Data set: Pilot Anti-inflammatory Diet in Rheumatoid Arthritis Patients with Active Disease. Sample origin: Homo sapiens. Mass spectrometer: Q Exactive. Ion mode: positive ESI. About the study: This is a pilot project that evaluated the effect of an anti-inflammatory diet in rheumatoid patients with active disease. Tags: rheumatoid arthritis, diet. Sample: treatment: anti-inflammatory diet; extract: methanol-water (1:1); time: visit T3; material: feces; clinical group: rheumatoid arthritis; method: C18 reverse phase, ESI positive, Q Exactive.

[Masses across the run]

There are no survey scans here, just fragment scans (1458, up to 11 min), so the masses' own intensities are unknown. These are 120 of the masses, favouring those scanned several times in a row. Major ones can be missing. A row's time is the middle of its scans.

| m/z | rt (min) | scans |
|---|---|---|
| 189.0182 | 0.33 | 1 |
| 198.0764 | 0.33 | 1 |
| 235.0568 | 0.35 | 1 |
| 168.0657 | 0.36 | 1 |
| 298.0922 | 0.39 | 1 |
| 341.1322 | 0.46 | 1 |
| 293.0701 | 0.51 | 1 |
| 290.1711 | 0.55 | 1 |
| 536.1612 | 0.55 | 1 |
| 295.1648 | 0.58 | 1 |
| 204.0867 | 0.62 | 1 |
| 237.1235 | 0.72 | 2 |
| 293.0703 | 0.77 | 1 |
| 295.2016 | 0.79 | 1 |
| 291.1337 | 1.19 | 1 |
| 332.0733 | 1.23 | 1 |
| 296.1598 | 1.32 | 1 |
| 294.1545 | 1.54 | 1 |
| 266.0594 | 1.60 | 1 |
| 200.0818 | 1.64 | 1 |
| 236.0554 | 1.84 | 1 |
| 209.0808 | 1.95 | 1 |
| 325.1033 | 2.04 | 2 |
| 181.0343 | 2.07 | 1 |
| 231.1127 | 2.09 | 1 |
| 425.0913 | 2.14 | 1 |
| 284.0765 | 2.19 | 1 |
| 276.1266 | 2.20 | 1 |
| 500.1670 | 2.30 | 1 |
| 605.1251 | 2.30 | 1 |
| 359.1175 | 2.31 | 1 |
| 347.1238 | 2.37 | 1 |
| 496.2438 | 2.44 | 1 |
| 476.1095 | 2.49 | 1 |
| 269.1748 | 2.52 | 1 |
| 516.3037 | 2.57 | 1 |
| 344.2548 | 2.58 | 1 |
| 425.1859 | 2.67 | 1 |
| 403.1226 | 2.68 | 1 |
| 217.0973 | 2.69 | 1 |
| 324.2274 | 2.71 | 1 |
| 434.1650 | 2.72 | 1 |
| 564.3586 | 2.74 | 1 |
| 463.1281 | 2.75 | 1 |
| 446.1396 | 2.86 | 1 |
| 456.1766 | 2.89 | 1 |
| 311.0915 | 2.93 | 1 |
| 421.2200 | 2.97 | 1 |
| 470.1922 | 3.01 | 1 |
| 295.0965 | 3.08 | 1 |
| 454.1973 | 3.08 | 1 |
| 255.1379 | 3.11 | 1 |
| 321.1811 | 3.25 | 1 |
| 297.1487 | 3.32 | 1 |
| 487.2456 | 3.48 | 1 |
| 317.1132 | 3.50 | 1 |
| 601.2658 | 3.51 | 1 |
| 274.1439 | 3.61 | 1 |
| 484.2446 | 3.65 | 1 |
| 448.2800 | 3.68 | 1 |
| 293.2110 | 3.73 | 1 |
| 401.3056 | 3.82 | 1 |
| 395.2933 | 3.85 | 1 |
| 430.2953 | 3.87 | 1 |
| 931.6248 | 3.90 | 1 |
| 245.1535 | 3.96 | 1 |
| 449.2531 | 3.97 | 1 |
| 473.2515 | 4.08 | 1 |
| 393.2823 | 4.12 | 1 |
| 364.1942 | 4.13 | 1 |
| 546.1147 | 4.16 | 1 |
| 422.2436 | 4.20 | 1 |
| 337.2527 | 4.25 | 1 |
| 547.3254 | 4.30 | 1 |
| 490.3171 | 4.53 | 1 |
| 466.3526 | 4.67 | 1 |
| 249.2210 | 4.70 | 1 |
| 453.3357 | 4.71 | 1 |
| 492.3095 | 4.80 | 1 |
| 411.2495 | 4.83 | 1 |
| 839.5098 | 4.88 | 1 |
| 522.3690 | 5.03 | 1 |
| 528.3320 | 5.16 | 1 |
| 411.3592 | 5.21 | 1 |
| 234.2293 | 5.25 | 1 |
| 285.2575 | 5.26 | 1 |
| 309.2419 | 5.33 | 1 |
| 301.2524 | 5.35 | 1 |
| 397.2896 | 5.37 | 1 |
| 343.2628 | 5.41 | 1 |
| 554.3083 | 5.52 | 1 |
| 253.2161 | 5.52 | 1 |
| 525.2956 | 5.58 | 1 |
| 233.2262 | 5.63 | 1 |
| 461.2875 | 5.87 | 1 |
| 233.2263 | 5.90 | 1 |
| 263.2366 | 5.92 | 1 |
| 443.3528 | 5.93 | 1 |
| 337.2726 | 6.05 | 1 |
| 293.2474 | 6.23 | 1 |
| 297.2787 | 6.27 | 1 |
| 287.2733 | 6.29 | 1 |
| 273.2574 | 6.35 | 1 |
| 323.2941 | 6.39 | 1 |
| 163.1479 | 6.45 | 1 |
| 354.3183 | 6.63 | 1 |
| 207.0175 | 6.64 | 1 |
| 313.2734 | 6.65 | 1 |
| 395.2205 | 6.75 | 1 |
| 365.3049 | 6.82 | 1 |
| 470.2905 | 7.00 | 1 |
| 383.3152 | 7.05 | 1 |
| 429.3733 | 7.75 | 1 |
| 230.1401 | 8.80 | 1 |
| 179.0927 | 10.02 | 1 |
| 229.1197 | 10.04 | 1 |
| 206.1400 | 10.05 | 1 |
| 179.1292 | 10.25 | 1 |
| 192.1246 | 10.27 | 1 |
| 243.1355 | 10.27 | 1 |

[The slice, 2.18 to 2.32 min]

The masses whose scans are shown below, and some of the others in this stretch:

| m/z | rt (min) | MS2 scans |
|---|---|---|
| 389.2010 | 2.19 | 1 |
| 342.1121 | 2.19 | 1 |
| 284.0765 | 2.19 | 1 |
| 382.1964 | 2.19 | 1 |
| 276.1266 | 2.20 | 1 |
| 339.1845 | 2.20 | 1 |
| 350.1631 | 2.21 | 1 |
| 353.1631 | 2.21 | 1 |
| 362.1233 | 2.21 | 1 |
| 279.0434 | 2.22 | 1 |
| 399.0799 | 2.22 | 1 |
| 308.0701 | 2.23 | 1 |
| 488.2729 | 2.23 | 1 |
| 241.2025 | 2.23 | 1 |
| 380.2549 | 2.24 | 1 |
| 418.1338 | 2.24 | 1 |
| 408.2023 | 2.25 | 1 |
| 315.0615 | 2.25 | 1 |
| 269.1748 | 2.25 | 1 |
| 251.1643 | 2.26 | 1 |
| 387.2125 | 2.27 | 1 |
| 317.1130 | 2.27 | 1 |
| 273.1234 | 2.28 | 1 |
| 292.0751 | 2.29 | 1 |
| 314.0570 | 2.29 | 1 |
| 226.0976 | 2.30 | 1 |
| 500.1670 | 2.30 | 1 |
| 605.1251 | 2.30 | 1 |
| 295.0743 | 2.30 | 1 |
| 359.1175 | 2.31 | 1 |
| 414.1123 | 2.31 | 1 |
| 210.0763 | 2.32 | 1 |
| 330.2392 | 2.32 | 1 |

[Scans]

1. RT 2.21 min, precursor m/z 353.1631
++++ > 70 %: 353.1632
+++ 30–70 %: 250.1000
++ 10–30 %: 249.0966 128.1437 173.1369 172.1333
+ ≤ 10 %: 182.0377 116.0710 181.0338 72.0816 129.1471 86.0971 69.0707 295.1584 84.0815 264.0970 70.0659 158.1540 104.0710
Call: Fragments with one fitting formula: 172.1333 C9H18NO2+, 128.1437 C8H18N+, 116.0710 C5H10NO2+, 86.0971 C5H12N+, 84.0815 C5H10N+.

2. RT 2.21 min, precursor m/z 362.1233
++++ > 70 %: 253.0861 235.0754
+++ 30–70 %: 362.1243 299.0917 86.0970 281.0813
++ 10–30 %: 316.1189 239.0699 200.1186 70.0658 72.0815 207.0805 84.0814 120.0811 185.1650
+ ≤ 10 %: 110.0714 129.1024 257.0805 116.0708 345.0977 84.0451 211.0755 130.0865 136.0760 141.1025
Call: Ion formula C18H20NO7+; adduct and structure open.
Assigned peaks: 362.1243 C18H20NO7+ precursor | 345.0977 C18H17O7+ (NH3 lost) | 316.1189 C17H18NO5+ (CH2O2 lost) | 299.0917 C17H15O5+ (CH5NO2 lost) | 281.0813 C17H13O4+ | 257.0805 C15H13O4+ (C3H7NO3 lost) | 253.0861 C16H13O3+ (C2H7NO4 lost) | 239.0699 C15H11O3+ (C3H9NO4 lost) | 235.0754 C16H11O2+ | 211.0755 C14H11O2+ (C4H9NO5 lost) | 207.0805 C15H11O+ (C3H9NO6 lost) | 136.0760 C8H10NO+ | 130.0865 C6H12NO2+ | 120.0811 C8H10N+ | 116.0708 C5H10NO2+ | 86.0970 C5H12N+ | 84.0814 C5H10N+ | 84.0451 C4H6NO+ | 72.0815 C4H10N+ | 70.0658 C4H8N+

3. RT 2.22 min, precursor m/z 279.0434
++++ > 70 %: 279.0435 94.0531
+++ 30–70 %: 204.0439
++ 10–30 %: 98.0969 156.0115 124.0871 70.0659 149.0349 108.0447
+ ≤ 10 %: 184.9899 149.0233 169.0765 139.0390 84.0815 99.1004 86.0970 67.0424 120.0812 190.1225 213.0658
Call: Fragments with one fitting formula: 139.0390 C7H7O3+, 108.0447 C6H6NO+.

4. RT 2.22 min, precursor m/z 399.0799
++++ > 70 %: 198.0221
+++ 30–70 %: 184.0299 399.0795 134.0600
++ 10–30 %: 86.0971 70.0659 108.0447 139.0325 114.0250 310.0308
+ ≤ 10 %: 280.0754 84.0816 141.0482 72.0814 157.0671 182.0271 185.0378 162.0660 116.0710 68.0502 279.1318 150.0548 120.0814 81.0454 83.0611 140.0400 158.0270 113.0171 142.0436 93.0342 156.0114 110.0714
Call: Fragments with one fitting formula: 116.0710 C5H10NO2+, 108.0447 C6H6NO+, 86.0971 C5H12N+, 84.0816 C5H10N+, 72.0814 C4H10N+, 70.0659 C4H8N+. Commonly read as 86.0971 (leucine or isoleucine immonium), 70.0659 (proline immonium), though other structures fit. Ranked ion formulas (unconfirmed): C23H15N2O3S+ 0.46.

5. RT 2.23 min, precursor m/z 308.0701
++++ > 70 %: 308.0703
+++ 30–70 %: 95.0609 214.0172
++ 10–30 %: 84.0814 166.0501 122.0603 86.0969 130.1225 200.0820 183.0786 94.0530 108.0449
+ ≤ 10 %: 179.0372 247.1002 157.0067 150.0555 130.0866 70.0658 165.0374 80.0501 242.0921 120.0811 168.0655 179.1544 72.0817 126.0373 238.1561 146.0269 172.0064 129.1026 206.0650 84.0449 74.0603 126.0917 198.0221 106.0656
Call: Likely formula C13H13N3O4S ([M+H]+, ion C13H14N3O4S+).
Chance of each structure for C13H13N3O4S [M+H]+: 0.17 2-[4-(pyridin-2-ylsulfamoyl)anilino]acetic acid, O=C(O)CNc1ccc(S(=O)(=O)Nc2ccccn2)cc1 | 0.10 O=C(CO)Nc1ccc(S(=O)(=O)Nc2ccccn2)cc1 (in silico) | 0.73 other
Assigned peaks: 308.0703 C13H14N3O4S+ precursor | 242.0921 C13H12N3O2+ (H2O2S lost) | 214.0172 C8H8NO4S+ (C5H6N2 lost) | 200.0820 C11H10N3O+ (C2H4O3S lost) | 198.0221 C8H8NO3S+ (C5H6N2O lost) | 183.0786 C11H9N3+• | 172.0064 C6H6NO3S+ (C7H8N2O lost) | 168.0655 C8H10NO3+ (C5H4N2OS lost) | 166.0501 C8H8NO3+ (C5H6N2OS lost) | 165.0374 C9H9OS+ (C4H5N3O3 lost) | 157.0067 C5H5N2O2S+ (C8H9NO2 lost) | 150.0555 C8H8NO2+ (C5H6N2O2S lost) | 146.0269 C5H8NO2S+ (C8H6N2O2 lost) | 126.0373 C6H8NS+ (C7H6N2O4 lost) | 122.0603 C7H8NO+ (C6H6N2O3S lost) | 120.0811 C8H10N+ (C5H4N2O4S lost) | 108.0449 C6H6NO+ | 106.0656 C7H8N+ | 95.0609 C5H7N2+ | 94.0530 C5H6N2+• | 84.0814 C5H10N+ | 84.0449 C4H6NO+ | 80.0501 C5H6N+ | 74.0603 C3H8NO+ | 70.0658 C4H8N+

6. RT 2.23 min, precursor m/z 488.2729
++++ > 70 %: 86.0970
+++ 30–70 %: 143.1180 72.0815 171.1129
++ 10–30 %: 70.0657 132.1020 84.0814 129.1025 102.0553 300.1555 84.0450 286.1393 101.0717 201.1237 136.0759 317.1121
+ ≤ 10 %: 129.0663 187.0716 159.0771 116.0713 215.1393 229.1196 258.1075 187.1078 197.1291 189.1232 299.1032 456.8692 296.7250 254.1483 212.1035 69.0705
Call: Likely formula C21H37N5O8 ([M+H]+, ion C21H38N5O8+).
Assigned peaks: 317.1121 C13H19NO8+• | 300.1555 C13H22N3O5+ (C8H16N2O3 lost) | 286.1393 C12H20N3O5+ | 229.1196 C10H17N2O4+ | 215.1393 C10H19N2O3+ | 212.1035 C9H14N3O3+ | 201.1237 C9H17N2O3+ | 197.1291 C10H17N2O2+ | 189.1232 C8H17N2O3+ | 187.1078 C8H15N2O3+ | 187.0716 C7H11N2O4+ | 171.1129 C8H15N2O2+ | 159.0771 C6H11N2O3+ | 143.1180 C7H15N2O+ | 136.0759 C8H10NO+ | 132.1020 C6H14NO2+ | 129.1025 C6H13N2O+ | 129.0663 C5H9N2O2+ | 116.0713 C5H10NO2+ | 102.0553 C4H8NO2+ | 101.0717 C4H9N2O+ | 86.0970 C5H12N+ | 84.0814 C5H10N+ | 84.0450 C4H6NO+ | 72.0815 C4H10N+ | 70.0657 C4H8N+ | 69.0705 C5H9+

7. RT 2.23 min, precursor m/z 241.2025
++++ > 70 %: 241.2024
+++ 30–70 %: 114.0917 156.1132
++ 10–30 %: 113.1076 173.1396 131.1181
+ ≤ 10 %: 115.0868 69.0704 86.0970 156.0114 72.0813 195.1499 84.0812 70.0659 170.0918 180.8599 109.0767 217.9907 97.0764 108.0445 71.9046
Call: Likely formula C12H24N4O ([M+H]+, ion C12H25N4O+).
Chance of each structure for C12H24N4O [M+H]+: 0.29 CC(=O)NCCCCNC(N)=NCC=C(C)C | 0.24 CC(=O)NCCCCN(CC=C(C)C)C(=N)N | 0.47 other
Assigned peaks: 241.2024 C12H25N4O+ precursor | 195.1499 C11H19N2O+ (CH6N2 lost) | 173.1396 C7H17N4O+ (C5H8 lost) | 156.1132 C7H14N3O+ (C5H11N lost) | 131.1181 C6H15N2O+ (C6H10N2 lost) | 115.0868 C5H11N2O+ (C7H14N2 lost) | 114.0917 C6H12NO+ (C6H13N3 lost) | 113.1076 C6H13N2+ (C6H12N2O lost) | 109.0767 C6H9N2+ (C6H16N2O lost) | 108.0445 C6H6NO+ | 97.0764 C5H9N2+ (C7H16N2O lost) | 86.0970 C5H12N+ (C7H13N3O lost) | 84.0812 C5H10N+ (C7H15N3O lost) | 72.0813 C4H10N+ (C8H15N3O lost) | 70.0659 C4H8N+ (C8H17N3O lost) | 69.0704 C5H9+ (C7H16N4O lost)

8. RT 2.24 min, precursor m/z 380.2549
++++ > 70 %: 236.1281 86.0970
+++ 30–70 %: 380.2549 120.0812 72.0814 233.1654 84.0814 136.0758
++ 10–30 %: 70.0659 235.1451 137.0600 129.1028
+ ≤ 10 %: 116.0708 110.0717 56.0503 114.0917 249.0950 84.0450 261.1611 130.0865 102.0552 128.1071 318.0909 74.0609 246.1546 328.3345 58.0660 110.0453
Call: Fragments with one fitting formula: 136.0758 C8H10NO+, 130.0865 C6H12NO2+, 129.1028 C6H13N2O+, 128.1071 C7H14NO+, 120.0812 C8H10N+, 116.0708 C5H10NO2+, 114.0917 C6H12NO+, 110.0717 C5H8N3+, 102.0552 C4H8NO2+, 86.0970 C5H12N+, 84.0814 C5H10N+, 84.0450 C4H6NO+, 72.0814 C4H10N+. Commonly read as 136.0758 (tyrosine immonium), 120.0812 (phenylalanine immonium), 86.0970 (leucine or isoleucine immonium), though other structures fit. Ranked ion formulas (unconfirmed): C20H34N3O4+ 0.22.

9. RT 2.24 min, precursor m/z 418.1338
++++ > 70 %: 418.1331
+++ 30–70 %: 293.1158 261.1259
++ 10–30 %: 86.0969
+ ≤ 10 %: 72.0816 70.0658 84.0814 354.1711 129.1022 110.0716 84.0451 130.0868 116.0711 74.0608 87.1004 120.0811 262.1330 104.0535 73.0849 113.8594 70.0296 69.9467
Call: Best ion formula, uncertain: C17H24NO11+. This ion alone may not settle the call.

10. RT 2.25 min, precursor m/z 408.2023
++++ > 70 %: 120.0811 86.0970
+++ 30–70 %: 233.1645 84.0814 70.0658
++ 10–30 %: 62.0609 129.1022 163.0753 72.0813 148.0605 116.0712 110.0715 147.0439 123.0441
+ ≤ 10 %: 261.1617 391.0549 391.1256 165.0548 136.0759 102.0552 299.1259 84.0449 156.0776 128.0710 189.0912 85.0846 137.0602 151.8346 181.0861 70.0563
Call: Likely formula C21H29NO7 ([M+H]+, ion C21H30NO7+). This scan alone may not settle the call.
Assigned peaks: 189.0912 C12H13O2+ | 181.0861 C10H13O3+ | 165.0548 C9H9O3+ | 163.0753 C10H11O2+ | 148.0605 C5H10NO4+ | 147.0439 C9H7O2+ | 137.0602 C8H9O2+ | 136.0759 C8H10NO+ | 128.0710 C6H10NO2+ | 123.0441 C7H7O2+ | 120.0811 C8H10N+ | 116.0712 C5H10NO2+ | 102.0552 C4H8NO2+ | 86.0970 C5H12N+ | 84.0814 C5H10N+ | 84.0449 C4H6NO+ | 72.0813 C4H10N+ | 70.0658 C4H8N+ | 62.0609 C2H8NO+

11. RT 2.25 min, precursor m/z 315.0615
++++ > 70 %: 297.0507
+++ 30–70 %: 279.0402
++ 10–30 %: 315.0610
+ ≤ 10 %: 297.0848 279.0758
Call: Best ion formula, uncertain: C15H11N2O6+.
Assigned peaks: 315.0610 C15H11N2O6+ precursor | 297.0507 C15H9N2O5+ (H2O lost)

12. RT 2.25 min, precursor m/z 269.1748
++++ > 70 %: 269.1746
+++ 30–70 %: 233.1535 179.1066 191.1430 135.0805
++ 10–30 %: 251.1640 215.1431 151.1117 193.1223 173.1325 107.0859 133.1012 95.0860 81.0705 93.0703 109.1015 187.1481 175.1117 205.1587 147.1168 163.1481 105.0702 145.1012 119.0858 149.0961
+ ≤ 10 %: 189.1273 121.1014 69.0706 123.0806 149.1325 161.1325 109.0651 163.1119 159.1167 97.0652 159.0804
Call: Likely formula C15H24O4 ([M+H]+, ion C15H25O4+).
Chance of each structure for C15H24O4 [M+H]+: 0.10 Deoxydihydro-artemisinin, CC1CCC2C(C)C(O)OC3OC4(C)CCC1C32O4 | 0.03 CC1CCC2C(C)COC3OC4(C)CCC1C32OO4 | 0.87 other
Assigned peaks: 269.1746 C15H25O4+ precursor | 251.1640 C15H23O3+ (H2O lost) | 233.1535 C15H21O2+ (2 H2O lost) | 215.1431 C15H19O+ (3 H2O lost) | 205.1587 C14H21O+ (CH2O2 + H2O lost) | 193.1223 C12H17O2+ (C3H8O2 lost) | 191.1430 C13H19O+ (C2H6O3 lost) | 189.1273 C13H17O+ | 187.1481 C14H19+ | 179.1066 C11H15O2+ (C4H10O2 lost) | 175.1117 C12H15O+ | 173.1325 C13H17+ | 163.1481 C12H19+ (C3H6O4 lost) | 163.1119 C11H15O+ (C4H10O3 lost) | 161.1325 C12H17+ (C3H8O4 lost) | 159.1167 C12H15+ | 151.1117 C10H15O+ (C5H10O3 lost) | 149.1325 C11H17+ (C4H8O4 lost) | 149.0961 C10H13O+ (C5H12O3 lost) | 147.1168 C11H15+ (C4H10O4 lost) | 145.1012 C11H13+ | 135.0805 C9H11O+ (C6H14O3 lost) | 133.1012 C10H13+ (C5H12O4 lost) | 123.0806 C8H11O+ (C7H14O3 lost) | 121.1014 C9H13+ (C6H12O4 lost) | 119.0858 C9H11+ (C6H14O4 lost) | 109.1015 C8H13+ (C7H12O4 lost) | 109.0651 C7H9O+ (C8H16O3 lost) | 107.0859 C8H11+ (C7H14O4 lost) | 105.0702 C8H9+ (C7H16O4 lost) | 97.0652 C6H9O+ (C9H16O3 lost) | 95.0860 C7H11+ (C8H14O4 lost) | 93.0703 C7H9+ (C8H16O4 lost) | 81.0705 C6H9+ (C9H16O4 lost) | 69.0706 C5H9+

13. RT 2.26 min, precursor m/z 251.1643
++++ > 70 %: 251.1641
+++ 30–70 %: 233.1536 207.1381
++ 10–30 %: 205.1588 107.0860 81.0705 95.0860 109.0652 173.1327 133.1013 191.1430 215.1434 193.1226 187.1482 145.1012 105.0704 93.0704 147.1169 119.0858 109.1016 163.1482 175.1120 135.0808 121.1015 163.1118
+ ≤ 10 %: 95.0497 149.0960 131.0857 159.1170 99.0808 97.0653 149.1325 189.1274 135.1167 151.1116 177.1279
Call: Elutes with scan 12, and the two masses fit one molecule, C15H24O4, as [M+H]+ there and [M+H-H2O]+ here. That would make the ion C15H23O3+.
Assigned peaks: 251.1641 C15H23O3+ precursor | 233.1536 C15H21O2+ (H2O lost) | 215.1434 C15H19O+ (2 H2O lost) | 207.1381 C13H19O2+ (C2H4O lost) | 205.1588 C14H21O+ (CH2O2 lost) | 193.1226 C12H17O2+ (C3H6O lost) | 191.1430 C13H19O+ (C2H4O2 lost) | 189.1274 C13H17O+ (C2H6O2 lost) | 187.1482 C14H19+ (CH2O2 + H2O lost) | 177.1279 C12H17O+ (C3H6O2 lost) | 175.1120 C12H15O+ (C3H8O2 lost) | 173.1327 C13H17+ (C2H6O3 lost) | 163.1482 C12H19+ (C3H4O3 lost) | 163.1118 C11H15O+ (C4H8O2 lost) | 159.1170 C12H15+ (C3H8O3 lost) | 151.1116 C10H15O+ (C5H8O2 lost) | 149.1325 C11H17+ (C4H6O3 lost) | 149.0960 C10H13O+ (C5H10O2 lost) | 147.1169 C11H15+ (C4H8O3 lost) | 145.1012 C11H13+ (C4H10O3 lost) | 135.1167 C10H15+ (C5H8O3 lost) | 135.0808 C9H11O+ (C6H12O2 lost) | 133.1013 C10H13+ (C5H10O3 lost) | 131.0857 C10H11+ (C5H12O3 lost) | 121.1015 C9H13+ (C6H10O3 lost) | 119.0858 C9H11+ (C6H12O3 lost) | 109.1016 C8H13+ (C7H10O3 lost) | 109.0652 C7H9O+ (C8H14O2 lost) | 107.0860 C8H11+ (C7H12O3 lost) | 105.0704 C8H9+ (C7H14O3 lost) | 99.0808 C6H11O+ (C9H12O2 lost) | 97.0653 C6H9O+ (C9H14O2 lost) | 95.0860 C7H11+ (C8H12O3 lost) | 95.0497 C6H7O+ (C9H16O2 lost) | 93.0704 C7H9+ (C8H14O3 lost) | 81.0705 C6H9+ (C9H14O3 lost)

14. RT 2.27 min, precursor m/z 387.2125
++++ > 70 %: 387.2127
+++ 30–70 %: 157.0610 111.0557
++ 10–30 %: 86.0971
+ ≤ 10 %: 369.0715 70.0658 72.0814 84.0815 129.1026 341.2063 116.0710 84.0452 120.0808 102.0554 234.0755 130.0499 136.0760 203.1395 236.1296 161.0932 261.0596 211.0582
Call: Best ion formula, uncertain: C18H31N2O7+.
Assigned peaks: 387.2127 C18H31N2O7+ precursor | 341.2063 C17H29N2O5+ (CH2O2 lost) | 203.1395 C9H19N2O3+ (C9H12O4 lost) | 161.0932 C6H13N2O3+ | 157.0610 C6H9N2O3+ | 136.0760 C8H10NO+ | 130.0499 C5H8NO3+ | 129.1026 C6H13N2O+ | 120.0808 C8H10N+ | 116.0710 C5H10NO2+ | 111.0557 C5H7N2O+ | 102.0554 C4H8NO2+ | 86.0971 C5H12N+ | 84.0815 C5H10N+ | 84.0452 C4H6NO+ | 72.0814 C4H10N+ | 70.0658 C4H8N+

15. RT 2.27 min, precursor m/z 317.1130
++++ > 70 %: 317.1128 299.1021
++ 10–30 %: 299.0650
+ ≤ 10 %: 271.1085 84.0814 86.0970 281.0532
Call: Best ion formula, uncertain: C16H17N2O5+. This scan alone may not settle the call.
Assigned peaks: 317.1128 C16H17N2O5+ precursor | 299.1021 C16H15N2O4+ (H2O lost) | 271.1085 C15H15N2O3+ (CH2O2 lost) | 84.0814 C5H10N+

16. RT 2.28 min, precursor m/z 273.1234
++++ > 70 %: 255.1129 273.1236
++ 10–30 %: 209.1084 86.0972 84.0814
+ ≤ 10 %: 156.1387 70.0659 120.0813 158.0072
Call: Likely formula C15H16N2O3 ([M+H]+, ion C15H17N2O3+).
Assigned peaks: 273.1236 C15H17N2O3+ precursor | 255.1129 C15H15N2O2+ (H2O lost) | 209.1084 C14H13N2+ (CH2O2 + H2O lost) | 120.0813 C8H10N+ (C7H7NO3 lost) | 86.0972 C5H12N+ (C10H5NO3 lost) | 84.0814 C5H10N+ (C10H7NO3 lost) | 70.0659 C4H8N+

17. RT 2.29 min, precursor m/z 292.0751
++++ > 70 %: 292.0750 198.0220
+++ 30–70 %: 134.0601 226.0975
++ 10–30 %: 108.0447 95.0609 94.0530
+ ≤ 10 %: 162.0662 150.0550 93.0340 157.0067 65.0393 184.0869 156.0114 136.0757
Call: Likely CC(=O)Nc1ccc(S(=O)(=O)Nc2ccccn2)cc1 (C13H13N3O3S, [M+H]+).
Chance of each structure for C13H13N3O3S [M+H]+: 0.82 CC(=O)Nc1ccc(S(=O)(=O)Nc2ccccn2)cc1 | 0.18 other
Assigned peaks: 292.0750 C13H14N3O3S+ precursor | 226.0975 C13H12N3O+ (H2O2S lost) | 198.0220 C8H8NO3S+ (C5H6N2 lost) | 184.0869 C11H10N3+ (C2H4O3S lost) | 162.0662 C8H8N3O+ (C5H6O2S lost) | 157.0067 C5H5N2O2S+ (C8H9NO lost) | 156.0114 C6H6NO2S+ (C7H8N2O lost) | 150.0550 C8H8NO2+ (C5H6N2OS lost) | 136.0757 C8H10NO+ (C5H4N2O2S lost) | 134.0601 C8H8NO+ (C5H6N2O2S lost) | 108.0447 C6H6NO+ (C7H8N2O2S lost) | 95.0609 C5H7N2+ (C8H7NO3S lost) | 94.0530 C5H6N2+• | 93.0340 C6H5O+ (C7H9N3O2S lost) | 65.0393 C5H5+

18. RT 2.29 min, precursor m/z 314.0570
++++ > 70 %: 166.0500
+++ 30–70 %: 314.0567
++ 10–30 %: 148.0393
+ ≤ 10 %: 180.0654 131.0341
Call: Elutes with scan 17, and together they fit one molecule, C13H13N3O3S, as [M+H]+ there and [M+Na]+ here. Likely CC(=O)Nc1ccc(S(=O)(=O)Nc2ccccn2)cc1 (C13H13N3O3S, [M+Na]+). This ion alone may not settle the call.
Assigned peaks: 314.0567 C13H13N3NaO3S+ precursor | 180.0654 C9H10NO3+ (C4H3N2NaS lost) | 166.0500 C8H8NO3+ (C5H5N2NaS lost) | 148.0393 C8H6NO2+ (C5H7N2NaOS lost)

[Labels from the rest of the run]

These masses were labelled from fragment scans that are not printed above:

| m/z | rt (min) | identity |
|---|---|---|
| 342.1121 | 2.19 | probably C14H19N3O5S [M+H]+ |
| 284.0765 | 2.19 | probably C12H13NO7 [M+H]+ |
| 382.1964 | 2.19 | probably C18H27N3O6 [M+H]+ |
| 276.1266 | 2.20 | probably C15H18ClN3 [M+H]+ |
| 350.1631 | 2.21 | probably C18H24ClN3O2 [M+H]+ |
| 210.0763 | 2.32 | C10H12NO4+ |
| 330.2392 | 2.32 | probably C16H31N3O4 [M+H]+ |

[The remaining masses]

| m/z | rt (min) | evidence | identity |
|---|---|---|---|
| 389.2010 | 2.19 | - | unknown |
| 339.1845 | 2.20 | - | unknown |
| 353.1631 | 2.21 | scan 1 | unknown |
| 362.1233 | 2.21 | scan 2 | C18H20NO7+ |
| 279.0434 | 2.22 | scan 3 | unknown |
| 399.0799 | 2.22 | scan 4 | unknown |
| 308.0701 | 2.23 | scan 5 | probably C13H13N3O4S [M+H]+ |
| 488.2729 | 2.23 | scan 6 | probably C21H37N5O8 [M+H]+ |
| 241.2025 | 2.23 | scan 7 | probably C12H24N4O [M+H]+ |
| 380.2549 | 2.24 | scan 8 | unknown |
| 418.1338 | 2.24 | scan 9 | tentatively C17H24NO11+ |
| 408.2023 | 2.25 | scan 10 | probably C21H29NO7 [M+H]+ |
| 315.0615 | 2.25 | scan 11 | tentatively C15H11N2O6+ |
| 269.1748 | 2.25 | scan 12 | probably C15H24O4 [M+H]+ |
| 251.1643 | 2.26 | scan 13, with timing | probably [M+H-H2O]+ of the molecule that gives 269.1748 (C15H24O4) |
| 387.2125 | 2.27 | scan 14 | tentatively C18H31N2O7+ |
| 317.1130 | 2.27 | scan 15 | tentatively C16H17N2O5+ |
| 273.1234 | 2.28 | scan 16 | probably C15H16N2O3 [M+H]+ |
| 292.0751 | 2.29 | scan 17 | likely CC(=O)Nc1ccc(S(=O)(=O)Nc2ccccn2)cc1, C13H13N3O3S [M+H]+ |
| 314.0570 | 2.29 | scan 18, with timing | probably [M+Na]+ of the molecule that gives 292.0751 (likely CC(=O)Nc1ccc(S(=O)(=O)Nc2ccccn2)cc1) |
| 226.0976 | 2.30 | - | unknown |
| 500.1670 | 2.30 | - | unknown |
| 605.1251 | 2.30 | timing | probably [2M+Na]+ of the molecule that gives 292.0751 (likely CC(=O)Nc1ccc(S(=O)(=O)Nc2ccccn2)cc1) |
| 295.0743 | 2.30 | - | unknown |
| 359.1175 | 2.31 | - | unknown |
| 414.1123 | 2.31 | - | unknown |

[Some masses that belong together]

- At 2.25 min, 2 masses probably come from one molecule, C15H24O4: 269.1748 [M+H]+ and 251.1643 [M+H-H2O]+.
- At 2.29 min, 3 masses probably come from one molecule, likely CC(=O)Nc1ccc(S(=O)(=O)Nc2ccccn2)cc1 (C13H13N3O3S): 292.0751 [M+H]+, 314.0570 [M+Na]+ and 605.1251 [2M+Na]+.